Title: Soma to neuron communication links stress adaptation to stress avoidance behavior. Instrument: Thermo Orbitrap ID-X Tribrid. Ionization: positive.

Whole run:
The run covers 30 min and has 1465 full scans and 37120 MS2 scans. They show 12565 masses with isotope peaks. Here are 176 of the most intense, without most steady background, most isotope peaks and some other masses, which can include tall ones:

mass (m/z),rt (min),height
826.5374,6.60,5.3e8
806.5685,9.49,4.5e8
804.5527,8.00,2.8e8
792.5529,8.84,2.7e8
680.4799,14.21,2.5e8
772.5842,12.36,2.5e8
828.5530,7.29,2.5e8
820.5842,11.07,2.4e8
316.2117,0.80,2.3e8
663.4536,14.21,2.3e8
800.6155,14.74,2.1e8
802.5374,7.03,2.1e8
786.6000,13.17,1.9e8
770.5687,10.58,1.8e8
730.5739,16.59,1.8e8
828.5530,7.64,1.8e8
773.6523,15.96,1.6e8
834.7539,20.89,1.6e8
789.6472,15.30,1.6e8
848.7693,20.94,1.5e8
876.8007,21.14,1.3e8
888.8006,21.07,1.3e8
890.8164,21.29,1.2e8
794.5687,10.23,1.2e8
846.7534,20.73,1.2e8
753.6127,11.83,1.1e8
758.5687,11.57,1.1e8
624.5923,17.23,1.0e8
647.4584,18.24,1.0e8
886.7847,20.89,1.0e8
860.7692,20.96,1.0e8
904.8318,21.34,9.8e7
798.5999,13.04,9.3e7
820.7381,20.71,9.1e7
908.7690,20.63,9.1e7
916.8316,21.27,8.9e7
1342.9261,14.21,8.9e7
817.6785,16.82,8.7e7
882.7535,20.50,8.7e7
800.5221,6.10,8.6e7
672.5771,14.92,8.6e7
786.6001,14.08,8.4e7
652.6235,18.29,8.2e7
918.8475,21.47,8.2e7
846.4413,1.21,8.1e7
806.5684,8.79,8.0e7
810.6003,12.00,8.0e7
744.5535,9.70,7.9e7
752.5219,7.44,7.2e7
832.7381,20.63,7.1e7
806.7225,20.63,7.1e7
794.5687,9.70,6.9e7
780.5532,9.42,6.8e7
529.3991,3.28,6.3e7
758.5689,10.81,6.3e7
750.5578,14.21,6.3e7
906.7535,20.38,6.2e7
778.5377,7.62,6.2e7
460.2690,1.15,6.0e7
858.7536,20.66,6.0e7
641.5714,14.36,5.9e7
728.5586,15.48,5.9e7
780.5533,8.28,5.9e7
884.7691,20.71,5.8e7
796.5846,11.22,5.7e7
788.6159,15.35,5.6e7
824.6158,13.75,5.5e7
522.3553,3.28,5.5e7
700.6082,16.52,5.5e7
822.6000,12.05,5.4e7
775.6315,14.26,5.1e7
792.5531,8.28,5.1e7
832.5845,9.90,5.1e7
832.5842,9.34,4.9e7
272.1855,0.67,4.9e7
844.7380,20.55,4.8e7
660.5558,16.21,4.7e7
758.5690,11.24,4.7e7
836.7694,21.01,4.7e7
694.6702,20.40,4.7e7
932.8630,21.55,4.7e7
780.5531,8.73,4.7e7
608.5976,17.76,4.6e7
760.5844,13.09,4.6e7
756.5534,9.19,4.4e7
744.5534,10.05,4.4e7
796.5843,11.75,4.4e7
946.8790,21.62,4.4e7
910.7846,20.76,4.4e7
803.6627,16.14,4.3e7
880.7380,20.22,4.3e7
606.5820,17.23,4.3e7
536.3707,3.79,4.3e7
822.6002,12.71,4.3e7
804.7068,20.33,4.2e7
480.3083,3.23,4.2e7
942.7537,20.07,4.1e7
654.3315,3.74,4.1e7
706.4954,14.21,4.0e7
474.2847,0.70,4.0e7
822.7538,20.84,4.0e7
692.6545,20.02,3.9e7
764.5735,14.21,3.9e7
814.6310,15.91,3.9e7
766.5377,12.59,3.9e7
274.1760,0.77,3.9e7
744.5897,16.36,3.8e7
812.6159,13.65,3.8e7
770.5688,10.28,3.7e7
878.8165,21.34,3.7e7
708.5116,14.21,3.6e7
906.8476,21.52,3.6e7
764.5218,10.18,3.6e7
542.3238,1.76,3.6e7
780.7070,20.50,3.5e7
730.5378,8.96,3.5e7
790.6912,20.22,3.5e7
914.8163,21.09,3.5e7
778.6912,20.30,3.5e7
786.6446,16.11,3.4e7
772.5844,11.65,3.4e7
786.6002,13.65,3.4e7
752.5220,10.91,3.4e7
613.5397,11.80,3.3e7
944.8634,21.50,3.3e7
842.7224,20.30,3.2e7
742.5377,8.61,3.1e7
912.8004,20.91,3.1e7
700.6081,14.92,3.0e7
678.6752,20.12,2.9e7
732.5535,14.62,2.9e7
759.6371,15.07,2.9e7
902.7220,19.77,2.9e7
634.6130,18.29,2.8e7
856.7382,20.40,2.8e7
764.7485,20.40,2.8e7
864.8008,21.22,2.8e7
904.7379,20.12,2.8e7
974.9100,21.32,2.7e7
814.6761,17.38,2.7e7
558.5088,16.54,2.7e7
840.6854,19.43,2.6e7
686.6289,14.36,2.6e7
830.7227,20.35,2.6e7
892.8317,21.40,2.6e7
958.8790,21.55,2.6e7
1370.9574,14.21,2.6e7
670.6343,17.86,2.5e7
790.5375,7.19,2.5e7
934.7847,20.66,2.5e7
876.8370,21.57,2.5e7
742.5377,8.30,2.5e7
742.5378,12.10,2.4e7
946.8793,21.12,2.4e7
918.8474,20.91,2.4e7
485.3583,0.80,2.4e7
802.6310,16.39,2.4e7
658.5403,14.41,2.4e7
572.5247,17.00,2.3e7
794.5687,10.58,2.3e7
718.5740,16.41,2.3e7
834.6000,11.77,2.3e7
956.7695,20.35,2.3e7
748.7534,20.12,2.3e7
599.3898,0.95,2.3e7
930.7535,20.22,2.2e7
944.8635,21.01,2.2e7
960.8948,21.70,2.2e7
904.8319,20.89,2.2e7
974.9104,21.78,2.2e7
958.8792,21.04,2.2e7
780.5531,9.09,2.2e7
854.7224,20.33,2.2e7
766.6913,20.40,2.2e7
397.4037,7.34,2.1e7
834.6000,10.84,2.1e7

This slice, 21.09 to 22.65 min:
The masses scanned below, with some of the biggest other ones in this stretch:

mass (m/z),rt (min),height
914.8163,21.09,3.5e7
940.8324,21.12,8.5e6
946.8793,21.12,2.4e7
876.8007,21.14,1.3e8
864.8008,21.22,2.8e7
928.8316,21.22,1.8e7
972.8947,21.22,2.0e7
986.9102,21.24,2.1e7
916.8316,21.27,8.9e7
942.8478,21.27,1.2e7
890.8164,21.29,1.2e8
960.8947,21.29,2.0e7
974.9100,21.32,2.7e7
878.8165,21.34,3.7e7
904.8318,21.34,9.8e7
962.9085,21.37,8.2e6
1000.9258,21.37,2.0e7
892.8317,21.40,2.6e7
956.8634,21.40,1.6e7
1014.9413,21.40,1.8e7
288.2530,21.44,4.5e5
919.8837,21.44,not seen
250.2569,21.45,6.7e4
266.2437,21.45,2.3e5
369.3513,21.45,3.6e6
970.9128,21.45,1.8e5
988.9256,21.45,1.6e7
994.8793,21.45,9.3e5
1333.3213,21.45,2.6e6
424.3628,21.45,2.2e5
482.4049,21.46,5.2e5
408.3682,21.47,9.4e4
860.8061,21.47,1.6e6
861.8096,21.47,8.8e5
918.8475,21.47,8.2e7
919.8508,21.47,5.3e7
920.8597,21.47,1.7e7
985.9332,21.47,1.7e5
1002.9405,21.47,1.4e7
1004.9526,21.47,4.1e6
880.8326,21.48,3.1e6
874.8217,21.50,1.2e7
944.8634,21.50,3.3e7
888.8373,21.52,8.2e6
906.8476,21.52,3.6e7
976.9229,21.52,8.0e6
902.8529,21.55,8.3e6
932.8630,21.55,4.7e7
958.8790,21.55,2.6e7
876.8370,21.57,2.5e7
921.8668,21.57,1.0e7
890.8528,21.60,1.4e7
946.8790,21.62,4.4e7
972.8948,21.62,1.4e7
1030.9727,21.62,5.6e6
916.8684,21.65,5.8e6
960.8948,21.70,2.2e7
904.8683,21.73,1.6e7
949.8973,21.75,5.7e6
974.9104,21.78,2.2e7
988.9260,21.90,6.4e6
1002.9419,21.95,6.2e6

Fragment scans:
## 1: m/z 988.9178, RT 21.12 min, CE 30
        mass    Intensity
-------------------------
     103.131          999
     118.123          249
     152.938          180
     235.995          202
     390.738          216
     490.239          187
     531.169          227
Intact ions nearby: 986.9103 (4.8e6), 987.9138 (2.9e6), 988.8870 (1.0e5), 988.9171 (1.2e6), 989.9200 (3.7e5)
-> Tentative composition C63H120NO6+. The selected precursor is its M+2 isotope peak.

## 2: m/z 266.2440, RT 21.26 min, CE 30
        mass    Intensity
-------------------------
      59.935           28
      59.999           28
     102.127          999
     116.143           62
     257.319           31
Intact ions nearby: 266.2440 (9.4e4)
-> Fragments with one fitting formula: 116.143 C7H18N+, 102.127 C6H16N+.

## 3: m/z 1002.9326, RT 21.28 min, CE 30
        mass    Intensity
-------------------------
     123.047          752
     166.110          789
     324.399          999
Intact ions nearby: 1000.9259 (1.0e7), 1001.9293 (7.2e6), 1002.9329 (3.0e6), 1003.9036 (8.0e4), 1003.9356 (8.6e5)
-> Tentative composition C64H122NO6+. The selected precursor is its M+2 isotope peak.

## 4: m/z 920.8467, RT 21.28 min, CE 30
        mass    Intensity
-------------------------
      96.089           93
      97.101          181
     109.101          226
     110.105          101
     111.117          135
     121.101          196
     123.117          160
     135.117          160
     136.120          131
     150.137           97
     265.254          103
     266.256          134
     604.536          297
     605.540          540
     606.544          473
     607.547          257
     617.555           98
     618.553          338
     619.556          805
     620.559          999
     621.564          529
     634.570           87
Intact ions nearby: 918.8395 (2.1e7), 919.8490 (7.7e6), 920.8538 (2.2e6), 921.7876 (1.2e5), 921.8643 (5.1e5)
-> Fragments with one fitting formula: 135.117 C10H15+, 123.117 C9H15+, 121.101 C9H13+, 109.101 C8H13+, 97.101 C7H13+.

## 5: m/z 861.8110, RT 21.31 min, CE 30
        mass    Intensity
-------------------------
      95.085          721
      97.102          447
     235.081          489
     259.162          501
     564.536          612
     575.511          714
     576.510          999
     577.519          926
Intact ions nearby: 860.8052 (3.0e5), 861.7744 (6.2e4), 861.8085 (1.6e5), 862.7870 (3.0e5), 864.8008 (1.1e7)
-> Tentative composition C55H106NO5+.

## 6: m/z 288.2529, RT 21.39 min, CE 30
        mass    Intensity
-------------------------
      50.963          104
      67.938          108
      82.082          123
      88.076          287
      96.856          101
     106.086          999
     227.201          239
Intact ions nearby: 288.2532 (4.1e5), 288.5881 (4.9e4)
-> [M+H]+ of C16H33NO3: Lauryl diethanolamide, CCCCCCCCCCCC(=O)N(CCO)CCO, or an isomer much like it. Likely class: Fatty Acyls.
Peak assignments:
  m/z 227.201 C14H27O2+ loss of C2H7NO
  m/z 106.086 C4H12NO2+
  m/z 88.076 C4H10NO+
Chance of each structure for C16H33NO3 [M+H]+:
  0.16 Lauryl diethanolamide, CCCCCCCCCCCC(=O)N(CCO)CCO
  0.84 not listed

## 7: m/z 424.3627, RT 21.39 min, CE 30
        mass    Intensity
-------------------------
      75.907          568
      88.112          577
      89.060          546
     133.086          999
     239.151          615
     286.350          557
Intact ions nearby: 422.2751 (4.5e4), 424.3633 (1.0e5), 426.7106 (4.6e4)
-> The ion is C22H50NO6+. Likely class: Organooxygen compounds.

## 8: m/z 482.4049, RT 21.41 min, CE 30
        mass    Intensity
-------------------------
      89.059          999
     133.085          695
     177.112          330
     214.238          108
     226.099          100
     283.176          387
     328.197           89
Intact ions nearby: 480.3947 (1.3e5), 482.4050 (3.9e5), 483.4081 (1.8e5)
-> Likely formula C25H52O7 ([M+NH4]+, ion C25H56NO7+). Likely class: Organooxygen compounds.
Chance of each structure for C25H52O7 [M+NH4]+:
  0.28 CCCCCCCCCCCCCOCCOCCOCCOCCOCCOCCO
  0.06 CCCCCCCCCCCC(C)OCCOCCOCCOCCOCCOCCO (in silico)
  0.66 not listed

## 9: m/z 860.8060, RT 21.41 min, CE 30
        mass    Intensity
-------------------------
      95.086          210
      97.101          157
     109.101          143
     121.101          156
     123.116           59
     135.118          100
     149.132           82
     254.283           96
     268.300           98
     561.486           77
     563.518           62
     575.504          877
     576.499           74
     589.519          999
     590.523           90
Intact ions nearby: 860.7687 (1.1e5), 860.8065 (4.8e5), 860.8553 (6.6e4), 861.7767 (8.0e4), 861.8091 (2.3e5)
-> Likely formula C55H102O5 ([M+NH4]+, ion C55H106NO5+).
Peak assignments:
  m/z 589.519 C38H69O4+
  m/z 576.499 C36H66NO4+
  m/z 561.486 C36H65O4+
  m/z 149.132 C11H17+
  m/z 123.116 C9H15+
  m/z 121.101 C9H13+
  m/z 109.101 C8H13+
  m/z 97.101 C7H13+
  m/z 95.086 C7H11+

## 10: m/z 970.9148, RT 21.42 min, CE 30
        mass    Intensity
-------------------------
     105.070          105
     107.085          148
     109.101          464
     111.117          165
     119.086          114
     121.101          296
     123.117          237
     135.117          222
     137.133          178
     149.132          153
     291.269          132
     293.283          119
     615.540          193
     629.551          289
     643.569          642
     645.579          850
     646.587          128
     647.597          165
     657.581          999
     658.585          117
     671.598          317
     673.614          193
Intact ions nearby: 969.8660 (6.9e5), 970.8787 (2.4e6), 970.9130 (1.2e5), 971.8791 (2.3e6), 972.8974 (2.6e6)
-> Tentative composition C63H120NO5+. Another ion of the same compound would help confirm this. The spectrum may be mixed.
Peak assignments:
  m/z 657.581 C43H77O4+
  m/z 647.597 C42H79O4+
  m/z 646.587 C42H78O4+•
  m/z 645.579 C42H77O4+
  m/z 293.283 C20H37O+
  m/z 149.132 C11H17+
  m/z 137.133 C10H17+
  m/z 135.117 C10H15+
  m/z 123.117 C9H15+
  m/z 121.101 C9H13+
  m/z 119.086 C9H11+
  m/z 111.117 C8H15+
  m/z 109.101 C8H13+
  m/z 107.085 C8H11+
  m/z 105.070 C8H9+

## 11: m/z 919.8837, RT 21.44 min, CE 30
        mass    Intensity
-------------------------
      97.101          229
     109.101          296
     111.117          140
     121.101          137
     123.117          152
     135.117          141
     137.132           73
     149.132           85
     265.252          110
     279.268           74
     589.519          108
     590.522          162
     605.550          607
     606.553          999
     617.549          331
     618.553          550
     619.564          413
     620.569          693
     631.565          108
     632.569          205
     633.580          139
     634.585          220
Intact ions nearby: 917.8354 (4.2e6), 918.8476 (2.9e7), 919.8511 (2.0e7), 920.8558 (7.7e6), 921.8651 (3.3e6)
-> Fragments with one fitting formula: 149.132 C11H17+, 137.132 C10H17+, 135.117 C10H15+, 123.117 C9H15+, 121.101 C9H13+, 111.117 C8H15+, 109.101 C8H13+, 97.101 C7H13+.

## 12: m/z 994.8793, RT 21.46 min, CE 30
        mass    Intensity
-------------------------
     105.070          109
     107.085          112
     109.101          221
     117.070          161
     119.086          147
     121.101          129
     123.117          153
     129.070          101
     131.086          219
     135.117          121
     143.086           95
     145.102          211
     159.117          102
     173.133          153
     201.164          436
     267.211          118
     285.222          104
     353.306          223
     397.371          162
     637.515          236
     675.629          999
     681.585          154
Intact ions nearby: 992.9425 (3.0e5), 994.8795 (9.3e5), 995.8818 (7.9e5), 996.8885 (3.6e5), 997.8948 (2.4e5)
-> The ion is C64H116NO6+. Likely class: Glycerolipids.
Peak assignments:
  m/z 675.629 C44H83O4+
  m/z 353.306 C25H39N+•
  m/z 201.164 C15H21+
  m/z 173.133 C13H17+
  m/z 159.117 C12H15+
  m/z 145.102 C11H13+
  m/z 143.086 C11H11+
  m/z 135.117 C10H15+
  m/z 131.086 C10H11+
  m/z 129.070 C10H9+
  m/z 123.117 C9H15+
  m/z 121.101 C9H13+
  m/z 119.086 C9H11+
  m/z 117.070 C9H9+
  m/z 109.101 C8H13+
  m/z 107.085 C8H11+
  m/z 105.070 C8H9+

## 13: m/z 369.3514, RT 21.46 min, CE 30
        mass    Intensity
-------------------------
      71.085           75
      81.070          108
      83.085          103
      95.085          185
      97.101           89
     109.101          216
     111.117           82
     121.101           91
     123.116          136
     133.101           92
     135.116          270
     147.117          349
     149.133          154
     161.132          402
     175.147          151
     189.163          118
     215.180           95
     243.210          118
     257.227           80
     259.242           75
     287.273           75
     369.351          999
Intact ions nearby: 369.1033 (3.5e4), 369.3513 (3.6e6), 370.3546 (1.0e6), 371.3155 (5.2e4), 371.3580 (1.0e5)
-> The ion is C27H45+. Likely class: Steroids and steroid derivatives.
Peak assignments:
  m/z 369.351 precursor
  m/z 287.273 C21H35+ loss of C6H10
  m/z 259.242 C19H31+
  m/z 243.210 C18H27+
  m/z 189.163 C14H21+
  m/z 175.147 C13H19+
  m/z 161.132 C12H17+
  m/z 149.133 C11H17+
  m/z 147.117 C11H15+
  m/z 135.116 C10H15+
  m/z 133.101 C10H13+
  m/z 123.116 C9H15+
  m/z 121.101 C9H13+
  m/z 111.117 C8H15+
  m/z 109.101 C8H13+
  m/z 97.101 C7H13+
  m/z 95.085 C7H11+
  m/z 83.085 C6H11+
  m/z 81.070 C6H9+
  m/z 71.085 C5H11+

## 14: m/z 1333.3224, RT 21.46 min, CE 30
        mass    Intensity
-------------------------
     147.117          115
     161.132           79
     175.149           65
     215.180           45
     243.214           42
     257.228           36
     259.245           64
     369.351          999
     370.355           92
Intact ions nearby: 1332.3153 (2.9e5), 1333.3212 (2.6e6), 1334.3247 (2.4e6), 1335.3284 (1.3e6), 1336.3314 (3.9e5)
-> Fragments with one fitting formula: 161.132 C12H17+, 147.117 C11H15+.

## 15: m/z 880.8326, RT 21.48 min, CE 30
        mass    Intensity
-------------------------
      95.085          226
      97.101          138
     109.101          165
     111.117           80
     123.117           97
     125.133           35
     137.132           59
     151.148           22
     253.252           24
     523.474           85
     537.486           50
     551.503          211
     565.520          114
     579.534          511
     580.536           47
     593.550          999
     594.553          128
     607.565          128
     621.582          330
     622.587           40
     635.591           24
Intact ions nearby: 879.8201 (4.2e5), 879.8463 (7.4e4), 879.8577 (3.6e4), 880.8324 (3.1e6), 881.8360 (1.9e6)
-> Level 3: TG 52:0 | C55H106O6 | [M+NH4]+.
Peak assignments:
  m/z 621.582 C40H77O4+
  m/z 607.565 C39H75O4+
  m/z 593.550 C38H73O4+
  m/z 579.534 C37H71O4+
  m/z 551.503 C35H67O4+
  m/z 537.486 C34H65O4+
  m/z 137.132 C10H17+
  m/z 123.117 C9H15+
  m/z 111.117 C8H15+
  m/z 109.101 C8H13+
  m/z 97.101 C7H13+
  m/z 95.085 C7H11+

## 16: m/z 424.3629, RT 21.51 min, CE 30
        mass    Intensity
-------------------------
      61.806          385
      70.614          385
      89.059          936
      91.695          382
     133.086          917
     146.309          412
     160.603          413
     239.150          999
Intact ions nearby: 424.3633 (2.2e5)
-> The ion is C22H50NO6+.

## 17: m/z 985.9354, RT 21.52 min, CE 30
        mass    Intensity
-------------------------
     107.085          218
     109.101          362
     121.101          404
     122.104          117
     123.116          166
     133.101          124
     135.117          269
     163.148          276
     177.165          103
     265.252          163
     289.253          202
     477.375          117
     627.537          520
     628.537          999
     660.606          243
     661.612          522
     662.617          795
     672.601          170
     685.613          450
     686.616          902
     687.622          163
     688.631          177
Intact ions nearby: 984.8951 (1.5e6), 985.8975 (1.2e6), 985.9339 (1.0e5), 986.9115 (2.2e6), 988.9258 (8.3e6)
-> Fragments with one fitting formula: 163.148 C12H19+, 135.117 C10H15+, 123.116 C9H15+, 121.101 C9H13+, 109.101 C8H13+, 107.085 C8H11+. The spectrum may be mixed.

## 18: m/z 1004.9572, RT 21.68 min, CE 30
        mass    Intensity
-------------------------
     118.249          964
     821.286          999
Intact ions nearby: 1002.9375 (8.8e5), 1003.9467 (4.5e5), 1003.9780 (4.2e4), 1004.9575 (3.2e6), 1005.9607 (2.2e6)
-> Tentative composition C64H126NO6+. This scan alone may not settle the call. Some main peaks are unassigned, so the spectrum may be mixed.

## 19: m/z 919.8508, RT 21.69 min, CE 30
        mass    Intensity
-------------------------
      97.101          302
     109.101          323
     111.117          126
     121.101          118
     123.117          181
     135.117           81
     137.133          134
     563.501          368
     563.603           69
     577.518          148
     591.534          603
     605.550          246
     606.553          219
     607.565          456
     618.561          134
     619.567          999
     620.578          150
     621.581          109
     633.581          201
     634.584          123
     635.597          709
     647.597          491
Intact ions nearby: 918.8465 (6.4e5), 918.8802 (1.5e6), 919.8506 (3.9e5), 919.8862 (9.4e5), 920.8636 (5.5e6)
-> Tentative composition C58H112NO6+. The selected precursor is its M+1 isotope peak. The spectrum may be mixed.

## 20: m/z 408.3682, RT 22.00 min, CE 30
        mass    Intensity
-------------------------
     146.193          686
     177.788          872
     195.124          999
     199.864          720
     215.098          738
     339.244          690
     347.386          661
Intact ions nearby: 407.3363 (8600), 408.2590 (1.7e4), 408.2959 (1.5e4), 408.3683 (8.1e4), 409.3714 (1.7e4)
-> Tentative composition C22H50NO5+. This scan alone may not settle the call. Some main peaks are unassigned, so the spectrum may be mixed.

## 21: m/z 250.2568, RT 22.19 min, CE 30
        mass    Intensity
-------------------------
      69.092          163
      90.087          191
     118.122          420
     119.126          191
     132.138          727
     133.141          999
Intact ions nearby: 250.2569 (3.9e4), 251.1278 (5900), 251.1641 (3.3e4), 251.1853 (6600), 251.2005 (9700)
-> Unassigned.

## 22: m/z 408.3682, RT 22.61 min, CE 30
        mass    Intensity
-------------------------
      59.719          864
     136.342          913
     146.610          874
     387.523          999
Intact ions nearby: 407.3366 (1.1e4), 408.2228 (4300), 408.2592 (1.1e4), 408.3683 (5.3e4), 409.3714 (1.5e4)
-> Tentative composition C22H50NO5+. This scan alone may not settle the call. Some main peaks are unassigned, so the spectrum may be mixed.

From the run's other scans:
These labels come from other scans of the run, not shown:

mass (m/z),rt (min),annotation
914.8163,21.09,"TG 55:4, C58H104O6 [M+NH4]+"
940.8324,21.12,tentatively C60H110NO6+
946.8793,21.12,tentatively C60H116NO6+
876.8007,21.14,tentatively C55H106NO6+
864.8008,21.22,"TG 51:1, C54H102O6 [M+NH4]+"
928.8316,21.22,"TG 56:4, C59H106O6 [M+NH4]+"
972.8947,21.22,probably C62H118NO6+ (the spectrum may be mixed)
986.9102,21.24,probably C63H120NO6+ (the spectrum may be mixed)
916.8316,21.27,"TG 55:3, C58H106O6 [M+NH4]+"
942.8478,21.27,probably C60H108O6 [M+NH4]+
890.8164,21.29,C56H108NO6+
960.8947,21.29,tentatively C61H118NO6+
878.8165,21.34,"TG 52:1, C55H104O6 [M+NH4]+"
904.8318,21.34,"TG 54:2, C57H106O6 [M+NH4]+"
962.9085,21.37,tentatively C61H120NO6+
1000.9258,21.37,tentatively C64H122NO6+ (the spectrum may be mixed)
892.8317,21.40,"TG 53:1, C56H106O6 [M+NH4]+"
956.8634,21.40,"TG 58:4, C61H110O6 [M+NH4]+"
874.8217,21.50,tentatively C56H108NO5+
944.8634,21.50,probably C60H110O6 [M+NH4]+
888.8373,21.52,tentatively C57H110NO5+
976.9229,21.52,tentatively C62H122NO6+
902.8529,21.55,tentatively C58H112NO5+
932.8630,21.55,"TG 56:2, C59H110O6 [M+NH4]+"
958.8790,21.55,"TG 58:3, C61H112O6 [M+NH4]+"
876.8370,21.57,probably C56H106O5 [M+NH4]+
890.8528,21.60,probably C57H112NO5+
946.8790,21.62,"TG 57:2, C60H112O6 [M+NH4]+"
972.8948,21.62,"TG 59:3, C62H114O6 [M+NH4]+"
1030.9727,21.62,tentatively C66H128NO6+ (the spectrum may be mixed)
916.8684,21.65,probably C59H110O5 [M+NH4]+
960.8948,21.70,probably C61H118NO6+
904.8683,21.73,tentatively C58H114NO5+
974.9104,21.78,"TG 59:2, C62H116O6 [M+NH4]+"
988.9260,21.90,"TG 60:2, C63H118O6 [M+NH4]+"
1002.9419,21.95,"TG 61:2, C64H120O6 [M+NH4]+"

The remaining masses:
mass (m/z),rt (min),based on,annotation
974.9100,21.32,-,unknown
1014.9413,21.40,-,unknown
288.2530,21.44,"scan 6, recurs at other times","Lauryl diethanolamide or an isomer, C16H33NO3 [M+H]+, usually a lab contaminant (perhaps background, or a peak's tail)"
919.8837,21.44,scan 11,unknown
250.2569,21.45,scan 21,unknown
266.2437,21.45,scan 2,unknown
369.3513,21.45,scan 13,C27H45+
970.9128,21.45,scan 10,tentatively C63H120NO5+ (the spectrum may be mixed)
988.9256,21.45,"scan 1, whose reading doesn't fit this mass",unknown
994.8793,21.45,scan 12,C64H116NO6+
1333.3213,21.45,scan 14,unknown
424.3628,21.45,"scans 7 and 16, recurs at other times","C22H50NO6+ (perhaps background, or a peak's tail)"
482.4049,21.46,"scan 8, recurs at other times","probably C25H52O7 [M+NH4]+ (perhaps background, or a peak's tail)"
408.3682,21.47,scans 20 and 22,tentatively C22H50NO5+ (the spectrum may be mixed)
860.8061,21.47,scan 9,probably C55H102O5 [M+NH4]+
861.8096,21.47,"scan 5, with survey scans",probably an isotope peak of 860.8061
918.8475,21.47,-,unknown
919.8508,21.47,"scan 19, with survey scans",probably an isotope peak of 918.8475
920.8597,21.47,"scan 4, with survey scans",probably an isotope peak of 918.8475
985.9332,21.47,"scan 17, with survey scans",probably an isotope peak of 984.9305
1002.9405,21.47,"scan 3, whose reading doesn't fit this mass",unknown
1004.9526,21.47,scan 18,tentatively C64H126NO6+ (the spectrum may be mixed)
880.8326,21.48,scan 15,"TG 52:0, C55H106O6 [M+NH4]+"
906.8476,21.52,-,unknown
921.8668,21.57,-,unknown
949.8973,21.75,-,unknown